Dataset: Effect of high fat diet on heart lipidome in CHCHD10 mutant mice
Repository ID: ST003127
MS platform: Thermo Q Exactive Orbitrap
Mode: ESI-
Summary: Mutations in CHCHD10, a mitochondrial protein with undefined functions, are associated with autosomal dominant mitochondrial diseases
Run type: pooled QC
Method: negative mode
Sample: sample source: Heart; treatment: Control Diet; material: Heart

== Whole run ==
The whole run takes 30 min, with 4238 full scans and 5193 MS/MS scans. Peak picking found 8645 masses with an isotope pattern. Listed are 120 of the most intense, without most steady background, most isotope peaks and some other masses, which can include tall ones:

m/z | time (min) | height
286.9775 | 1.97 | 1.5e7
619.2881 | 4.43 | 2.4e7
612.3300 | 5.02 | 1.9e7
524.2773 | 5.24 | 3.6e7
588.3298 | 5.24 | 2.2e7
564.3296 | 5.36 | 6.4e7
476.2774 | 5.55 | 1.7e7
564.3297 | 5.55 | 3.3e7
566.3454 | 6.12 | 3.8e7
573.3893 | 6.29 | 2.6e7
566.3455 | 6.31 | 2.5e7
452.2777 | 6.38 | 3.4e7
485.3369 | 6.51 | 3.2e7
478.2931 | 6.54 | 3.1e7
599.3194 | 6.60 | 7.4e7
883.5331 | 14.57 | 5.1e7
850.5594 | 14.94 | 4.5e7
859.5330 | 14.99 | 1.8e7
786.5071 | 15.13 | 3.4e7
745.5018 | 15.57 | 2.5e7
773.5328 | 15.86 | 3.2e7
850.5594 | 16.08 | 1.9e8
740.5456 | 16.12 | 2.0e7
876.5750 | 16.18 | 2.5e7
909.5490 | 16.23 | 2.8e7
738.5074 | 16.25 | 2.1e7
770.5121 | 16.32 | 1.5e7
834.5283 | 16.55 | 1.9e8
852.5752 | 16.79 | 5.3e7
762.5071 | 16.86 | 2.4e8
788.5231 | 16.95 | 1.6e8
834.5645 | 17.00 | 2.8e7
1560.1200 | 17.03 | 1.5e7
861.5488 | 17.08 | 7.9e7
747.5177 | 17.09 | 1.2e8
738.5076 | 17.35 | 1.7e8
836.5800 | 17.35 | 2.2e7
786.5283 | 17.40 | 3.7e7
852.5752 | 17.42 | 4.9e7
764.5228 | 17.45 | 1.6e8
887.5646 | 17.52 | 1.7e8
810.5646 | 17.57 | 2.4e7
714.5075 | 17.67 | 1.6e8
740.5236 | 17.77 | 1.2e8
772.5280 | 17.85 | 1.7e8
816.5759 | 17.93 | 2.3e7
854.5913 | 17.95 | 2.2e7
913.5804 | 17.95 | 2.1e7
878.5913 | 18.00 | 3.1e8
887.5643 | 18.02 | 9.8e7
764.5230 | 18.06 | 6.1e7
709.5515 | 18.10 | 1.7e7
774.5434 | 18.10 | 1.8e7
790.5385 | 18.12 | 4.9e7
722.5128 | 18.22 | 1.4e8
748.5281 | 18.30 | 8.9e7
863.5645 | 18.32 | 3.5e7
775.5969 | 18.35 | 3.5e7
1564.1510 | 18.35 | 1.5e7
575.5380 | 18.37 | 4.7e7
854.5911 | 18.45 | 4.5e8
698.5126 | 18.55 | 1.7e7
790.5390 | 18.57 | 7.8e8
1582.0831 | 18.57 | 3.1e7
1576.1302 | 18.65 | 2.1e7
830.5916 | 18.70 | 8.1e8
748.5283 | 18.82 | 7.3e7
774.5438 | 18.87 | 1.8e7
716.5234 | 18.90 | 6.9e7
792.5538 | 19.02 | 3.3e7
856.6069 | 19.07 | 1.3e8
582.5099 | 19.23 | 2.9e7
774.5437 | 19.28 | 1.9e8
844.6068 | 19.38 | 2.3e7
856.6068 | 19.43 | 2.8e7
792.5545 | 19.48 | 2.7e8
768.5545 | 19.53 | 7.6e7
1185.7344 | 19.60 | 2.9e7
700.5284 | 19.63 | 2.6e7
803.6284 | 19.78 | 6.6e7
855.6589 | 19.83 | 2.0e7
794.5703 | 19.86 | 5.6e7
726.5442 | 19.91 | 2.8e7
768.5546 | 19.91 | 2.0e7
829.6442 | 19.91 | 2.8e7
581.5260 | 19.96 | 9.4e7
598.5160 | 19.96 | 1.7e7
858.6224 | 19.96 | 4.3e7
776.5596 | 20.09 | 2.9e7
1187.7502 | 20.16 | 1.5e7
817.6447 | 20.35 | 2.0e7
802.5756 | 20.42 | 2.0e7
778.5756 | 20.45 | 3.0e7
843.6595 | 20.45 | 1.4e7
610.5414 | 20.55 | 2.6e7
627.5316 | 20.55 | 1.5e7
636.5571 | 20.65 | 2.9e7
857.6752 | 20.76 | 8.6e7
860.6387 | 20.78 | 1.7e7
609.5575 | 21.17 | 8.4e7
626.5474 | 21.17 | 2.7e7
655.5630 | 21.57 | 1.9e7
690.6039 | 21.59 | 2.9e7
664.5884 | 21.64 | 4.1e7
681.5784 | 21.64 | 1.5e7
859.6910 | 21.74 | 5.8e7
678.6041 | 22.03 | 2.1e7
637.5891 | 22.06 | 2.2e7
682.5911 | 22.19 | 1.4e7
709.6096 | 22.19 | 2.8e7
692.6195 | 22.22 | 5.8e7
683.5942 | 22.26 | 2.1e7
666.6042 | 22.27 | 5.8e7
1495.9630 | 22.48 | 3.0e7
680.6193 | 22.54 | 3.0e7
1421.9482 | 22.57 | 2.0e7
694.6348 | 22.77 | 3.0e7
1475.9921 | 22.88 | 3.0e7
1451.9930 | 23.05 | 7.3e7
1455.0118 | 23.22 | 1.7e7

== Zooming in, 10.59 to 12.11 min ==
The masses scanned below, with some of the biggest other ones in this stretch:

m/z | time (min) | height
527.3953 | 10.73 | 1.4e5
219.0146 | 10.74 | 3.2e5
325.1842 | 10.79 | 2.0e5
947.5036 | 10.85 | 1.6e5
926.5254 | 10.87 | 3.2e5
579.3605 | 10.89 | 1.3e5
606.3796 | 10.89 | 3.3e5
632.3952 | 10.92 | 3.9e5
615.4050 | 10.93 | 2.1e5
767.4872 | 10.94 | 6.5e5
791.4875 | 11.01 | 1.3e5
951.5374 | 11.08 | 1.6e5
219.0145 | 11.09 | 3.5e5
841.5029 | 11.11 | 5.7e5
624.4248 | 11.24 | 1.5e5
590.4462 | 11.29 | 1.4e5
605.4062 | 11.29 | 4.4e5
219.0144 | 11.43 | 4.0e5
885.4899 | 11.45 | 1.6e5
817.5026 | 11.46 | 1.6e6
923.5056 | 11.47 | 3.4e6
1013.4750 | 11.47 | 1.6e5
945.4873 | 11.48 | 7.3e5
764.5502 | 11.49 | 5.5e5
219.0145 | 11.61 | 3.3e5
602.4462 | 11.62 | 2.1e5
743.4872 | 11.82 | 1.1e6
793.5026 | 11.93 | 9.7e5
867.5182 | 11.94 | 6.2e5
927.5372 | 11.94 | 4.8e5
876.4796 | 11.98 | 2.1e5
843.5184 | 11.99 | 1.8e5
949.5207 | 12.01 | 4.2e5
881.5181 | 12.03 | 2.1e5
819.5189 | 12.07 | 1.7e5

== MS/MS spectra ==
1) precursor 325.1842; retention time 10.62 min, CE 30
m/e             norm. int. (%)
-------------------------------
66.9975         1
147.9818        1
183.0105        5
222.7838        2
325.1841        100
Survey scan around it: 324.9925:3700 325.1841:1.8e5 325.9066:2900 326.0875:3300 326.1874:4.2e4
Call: Ion formula probably C18H29O3S-.

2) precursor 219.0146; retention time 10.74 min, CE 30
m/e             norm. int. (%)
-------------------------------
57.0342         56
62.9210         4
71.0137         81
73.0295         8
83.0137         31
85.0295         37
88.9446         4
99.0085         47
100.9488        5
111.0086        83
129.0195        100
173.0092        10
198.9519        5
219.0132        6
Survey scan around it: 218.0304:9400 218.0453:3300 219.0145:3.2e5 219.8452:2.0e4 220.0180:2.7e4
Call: Composition C7H7O8-; not identified further. Confidence 0.99.
Fragment ions:
  219.0132 C7H7O8- precursor
  173.0092 C6H5O6-
  129.0195 C5H5O4-
  111.0086 C5H3O3-
  99.0085 C4H3O3-
  85.0295 C4H5O2-
  83.0137 C4H3O2-
  73.0295 C3H5O2-
  71.0137 C3H3O2-
  57.0342 C3H5O-

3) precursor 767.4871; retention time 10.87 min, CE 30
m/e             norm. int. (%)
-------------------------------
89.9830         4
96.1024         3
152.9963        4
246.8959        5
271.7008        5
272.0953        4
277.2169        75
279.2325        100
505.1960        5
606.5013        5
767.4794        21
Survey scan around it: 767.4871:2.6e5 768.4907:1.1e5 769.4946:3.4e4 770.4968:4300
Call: phosphatidylglycerol (or its isomer BMP); PG 18:2_18:3; C42H73O10P; [M-H]-.
Fragment ions:
  767.4794 C42H72O10P- precursor
  279.2325 C18H31O2-
  277.2169 C18H29O2-
  152.9963 C3H6O5P-

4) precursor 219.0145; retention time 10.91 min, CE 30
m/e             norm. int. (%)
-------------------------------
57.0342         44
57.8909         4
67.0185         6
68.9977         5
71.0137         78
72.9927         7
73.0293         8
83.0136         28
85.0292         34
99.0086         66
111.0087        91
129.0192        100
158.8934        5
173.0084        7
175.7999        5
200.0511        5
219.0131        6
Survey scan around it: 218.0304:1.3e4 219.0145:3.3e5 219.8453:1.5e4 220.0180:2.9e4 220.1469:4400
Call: Composition C7H7O8-; not identified further. Confidence 0.99.
Fragment ions:
  219.0131 C7H7O8- precursor
  173.0084 C6H5O6-
  129.0192 C5H5O4-
  111.0087 C5H3O3-
  99.0086 C4H3O3-
  85.0292 C4H5O2-
  83.0136 C4H3O2-
  73.0293 C3H5O2-
  72.9927 C2HO3-
  71.0137 C3H3O2-
  68.9977 C3HO2-
  67.0185 C4H3O-
  57.0342 C3H5O-

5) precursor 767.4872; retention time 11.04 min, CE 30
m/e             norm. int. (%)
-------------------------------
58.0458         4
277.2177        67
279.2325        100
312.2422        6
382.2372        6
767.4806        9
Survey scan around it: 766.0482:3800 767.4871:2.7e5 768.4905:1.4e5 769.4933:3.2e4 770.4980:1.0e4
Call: Ion formula probably C42H72O10P-.
Fragment ions:
  767.4806 C42H72O10P- precursor
  279.2325 C18H31O2-
  277.2177 C18H29O2-

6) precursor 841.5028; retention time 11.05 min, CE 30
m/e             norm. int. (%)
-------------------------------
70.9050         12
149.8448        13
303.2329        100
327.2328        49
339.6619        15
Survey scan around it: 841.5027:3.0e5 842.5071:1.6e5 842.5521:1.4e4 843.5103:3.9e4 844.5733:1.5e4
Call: Ion formula probably C48H74O10P-.
Fragment ions:
  327.2328 C22H31O2-
  303.2329 C20H31O2-

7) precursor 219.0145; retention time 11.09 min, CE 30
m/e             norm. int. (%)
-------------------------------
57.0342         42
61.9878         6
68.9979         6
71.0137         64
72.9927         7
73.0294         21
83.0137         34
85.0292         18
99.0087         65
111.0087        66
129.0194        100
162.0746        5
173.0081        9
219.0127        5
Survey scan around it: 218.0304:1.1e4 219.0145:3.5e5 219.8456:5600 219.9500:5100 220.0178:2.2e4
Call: Composition C7H7O8-; not identified further. Confidence 0.99.
Fragment ions:
  219.0127 C7H7O8- precursor
  173.0081 C6H5O6-
  129.0194 C5H5O4-
  111.0087 C5H3O3-
  99.0087 C4H3O3-
  85.0292 C4H5O2-
  83.0137 C4H3O2-
  73.0294 C3H5O2-
  72.9927 C2HO3-
  71.0137 C3H3O2-
  68.9979 C3HO2-
  57.0342 C3H5O-

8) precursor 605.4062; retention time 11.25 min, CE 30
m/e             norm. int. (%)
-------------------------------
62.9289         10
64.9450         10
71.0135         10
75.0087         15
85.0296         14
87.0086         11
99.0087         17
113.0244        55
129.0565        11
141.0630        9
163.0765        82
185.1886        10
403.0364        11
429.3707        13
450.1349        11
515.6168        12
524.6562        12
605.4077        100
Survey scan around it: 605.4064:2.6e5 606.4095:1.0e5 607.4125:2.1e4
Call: Likely formula C35H58O8 ([M-H]-, ion C35H57O8-). Confidence 0.92.
Candidates for C35H58O8 [M-H]-, with the chance of each:
  18% Cc1c(C)c2c(c(C)c1OC1OC(C(=O)O)C(O)C(O)C1O)CCC(C)(CCCC(C)CCCC(C)CCCC(C)C)O2 (in silico)
  82% none of these
Fragment ions:
  605.4077 C35H57O8- precursor
  163.0765 C10H11O2-
  129.0565 C6H9O3-
  113.0244 C5H5O3-
  99.0087 C4H3O3-
  87.0086 C3H3O3-
  85.0296 C4H5O2-
  75.0087 C2H3O3-
  71.0135 C3H3O2-

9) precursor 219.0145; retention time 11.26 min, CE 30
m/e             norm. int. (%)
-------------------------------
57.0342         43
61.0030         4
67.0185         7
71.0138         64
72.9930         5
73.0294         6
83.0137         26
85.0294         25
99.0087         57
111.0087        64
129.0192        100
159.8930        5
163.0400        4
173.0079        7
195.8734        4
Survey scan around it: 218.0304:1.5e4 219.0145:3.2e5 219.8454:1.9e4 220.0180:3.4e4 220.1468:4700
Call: Composition C7H7O8-; not identified further. Confidence 0.99.
Fragment ions:
  129.0192 C5H5O4-
  111.0087 C5H3O3-
  99.0087 C4H3O3-
  85.0294 C4H5O2-
  83.0137 C4H3O2-
  73.0294 C3H5O2-
  72.9930 C2HO3-
  71.0138 C3H3O2-
  67.0185 C4H3O-
  57.0342 C3H5O-

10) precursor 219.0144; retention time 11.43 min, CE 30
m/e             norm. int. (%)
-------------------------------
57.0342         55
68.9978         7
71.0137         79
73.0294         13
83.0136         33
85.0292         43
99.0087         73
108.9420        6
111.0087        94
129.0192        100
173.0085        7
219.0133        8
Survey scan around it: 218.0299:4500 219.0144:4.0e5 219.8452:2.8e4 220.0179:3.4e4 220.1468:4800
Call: Composition C7H7O8-; not identified further. Confidence 0.99.
Fragment ions:
  219.0133 C7H7O8- precursor
  173.0085 C6H5O6-
  129.0192 C5H5O4-
  111.0087 C5H3O3-
  99.0087 C4H3O3-
  85.0292 C4H5O2-
  83.0136 C4H3O2-
  73.0294 C3H5O2-
  71.0137 C3H3O2-
  68.9978 C3HO2-
  57.0342 C3H5O-

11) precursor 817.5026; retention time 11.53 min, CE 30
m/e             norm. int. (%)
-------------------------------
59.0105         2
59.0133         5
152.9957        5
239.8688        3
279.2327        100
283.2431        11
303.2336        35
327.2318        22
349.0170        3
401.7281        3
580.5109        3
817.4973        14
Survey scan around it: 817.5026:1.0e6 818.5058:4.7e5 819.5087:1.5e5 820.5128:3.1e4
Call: phosphatidylglycerol (or its isomer BMP); PG 40:8; C46H75O10P; [M-H]-.
Fragment ions:
  817.4973 C46H74O10P- precursor
  327.2318 C22H31O2-
  303.2336 C20H31O2-
  283.2431 C21H31-
  279.2327 C18H31O2-
  152.9957 C3H6O5P-
  59.0133 C2H3O2-

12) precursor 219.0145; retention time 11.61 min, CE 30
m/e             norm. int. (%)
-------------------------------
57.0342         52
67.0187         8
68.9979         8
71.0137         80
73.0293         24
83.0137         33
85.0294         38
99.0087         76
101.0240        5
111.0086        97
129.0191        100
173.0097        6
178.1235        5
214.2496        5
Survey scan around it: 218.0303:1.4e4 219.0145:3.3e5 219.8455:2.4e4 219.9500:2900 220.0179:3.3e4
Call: Composition C7H7O8-; not identified further. Confidence 0.99.
Fragment ions:
  173.0097 C6H5O6-
  129.0191 C5H5O4-
  111.0086 C5H3O3-
  101.0240 C4H5O3-
  99.0087 C4H3O3-
  85.0294 C4H5O2-
  83.0137 C4H3O2-
  73.0293 C3H5O2-
  71.0137 C3H3O2-
  68.9979 C3HO2-
  67.0187 C4H3O-
  57.0342 C3H5O-

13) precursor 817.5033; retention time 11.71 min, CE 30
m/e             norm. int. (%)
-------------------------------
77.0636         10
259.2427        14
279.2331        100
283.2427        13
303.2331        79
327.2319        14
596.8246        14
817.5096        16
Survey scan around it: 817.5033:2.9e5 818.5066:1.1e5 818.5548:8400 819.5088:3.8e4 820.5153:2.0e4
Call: Likely formula C46H75O10P ([M-H]-, ion C46H74O10P-). Confidence 0.99. Class: Glycerophospholipids.
Fragment ions:
  817.5096 C46H74O10P- precursor
  327.2319 C22H31O2-
  303.2331 C20H31O2-
  283.2427 C21H31-
  279.2331 C18H31O2-
  259.2427 C19H31-

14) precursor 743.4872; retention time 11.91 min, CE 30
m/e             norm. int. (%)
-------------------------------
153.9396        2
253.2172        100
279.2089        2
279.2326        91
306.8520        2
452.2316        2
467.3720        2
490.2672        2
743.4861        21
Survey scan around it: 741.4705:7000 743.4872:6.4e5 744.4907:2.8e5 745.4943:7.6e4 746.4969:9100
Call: Likely formula C40H73O10P ([M-H]-, ion C40H72O10P-). Confidence 1.00. Class: Glycerophospholipids.
Fragment ions:
  743.4861 C40H72O10P- precursor
  279.2326 C18H31O2-
  253.2172 C16H29O2-

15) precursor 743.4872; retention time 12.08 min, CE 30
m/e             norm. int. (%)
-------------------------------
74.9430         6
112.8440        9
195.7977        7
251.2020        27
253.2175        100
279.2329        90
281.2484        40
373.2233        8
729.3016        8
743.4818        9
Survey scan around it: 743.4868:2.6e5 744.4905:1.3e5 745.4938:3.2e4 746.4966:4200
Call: Likely formula C40H73O10P ([M-H]-, ion C40H72O10P-). Confidence 0.99. Class: Glycerophospholipids.
Fragment ions:
  743.4818 C40H72O10P- precursor
  373.2233 C19H33O7-
  281.2484 C18H33O2-
  279.2329 C18H31O2-
  253.2175 C16H29O2-
  251.2020 C16H27O2-

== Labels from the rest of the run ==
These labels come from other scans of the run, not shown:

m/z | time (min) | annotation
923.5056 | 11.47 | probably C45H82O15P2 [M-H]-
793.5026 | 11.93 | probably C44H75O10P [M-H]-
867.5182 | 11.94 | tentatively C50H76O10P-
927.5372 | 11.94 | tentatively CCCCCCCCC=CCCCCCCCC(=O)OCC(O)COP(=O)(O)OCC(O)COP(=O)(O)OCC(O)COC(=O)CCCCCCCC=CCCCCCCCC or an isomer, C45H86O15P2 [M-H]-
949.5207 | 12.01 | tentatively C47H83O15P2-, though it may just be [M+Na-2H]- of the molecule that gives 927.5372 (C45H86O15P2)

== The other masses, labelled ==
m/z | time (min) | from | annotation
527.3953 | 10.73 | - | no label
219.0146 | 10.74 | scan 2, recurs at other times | C7H7O8- (perhaps background, or a peak's tail)
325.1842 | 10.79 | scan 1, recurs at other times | tentatively C18H29O3S- (perhaps background, or a peak's tail)
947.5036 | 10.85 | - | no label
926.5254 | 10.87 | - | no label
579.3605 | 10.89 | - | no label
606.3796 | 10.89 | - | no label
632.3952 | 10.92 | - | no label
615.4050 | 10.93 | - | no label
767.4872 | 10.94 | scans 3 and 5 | PG 18:2_18:3 or its isomer BMP, C42H73O10P [M-H]-
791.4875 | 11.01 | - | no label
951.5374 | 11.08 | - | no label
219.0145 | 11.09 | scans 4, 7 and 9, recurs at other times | C7H7O8- (perhaps background, or a peak's tail)
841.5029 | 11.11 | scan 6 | tentatively C48H74O10P-
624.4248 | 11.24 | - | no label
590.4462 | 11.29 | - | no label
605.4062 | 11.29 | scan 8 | probably C35H58O8 [M-H]-
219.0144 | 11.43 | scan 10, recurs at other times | C7H7O8- (perhaps background, or a peak's tail)
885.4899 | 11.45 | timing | probably [M-H+HCOONa]- of the molecule that gives 817.5026 (PG 40:8 or its isomer BMP)
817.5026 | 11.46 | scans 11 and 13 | PG 40:8 or its isomer BMP, C46H75O10P [M-H]-
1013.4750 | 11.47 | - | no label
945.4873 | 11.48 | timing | probably [M+Na-2H]- of the molecule that gives 923.5056 (C45H82O15P2)
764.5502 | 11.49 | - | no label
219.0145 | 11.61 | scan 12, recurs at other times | C7H7O8- (perhaps background, or a peak's tail)
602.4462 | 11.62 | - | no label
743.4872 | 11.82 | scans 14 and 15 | probably C40H73O10P [M-H]-
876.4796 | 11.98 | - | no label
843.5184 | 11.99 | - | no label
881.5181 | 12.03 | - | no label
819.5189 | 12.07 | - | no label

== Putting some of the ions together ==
- At 11.46 min, 2 masses probably come from one molecule, PG 40:8 or its isomer BMP (C46H75O10P): 817.5026 [M-H]- and 885.4899 [M-H+HCOONa]-.
- At 11.47 min, 2 masses probably come from one molecule, C45H82O15P2: 923.5056 [M-H]- and 945.4873 [M+Na-2H]-.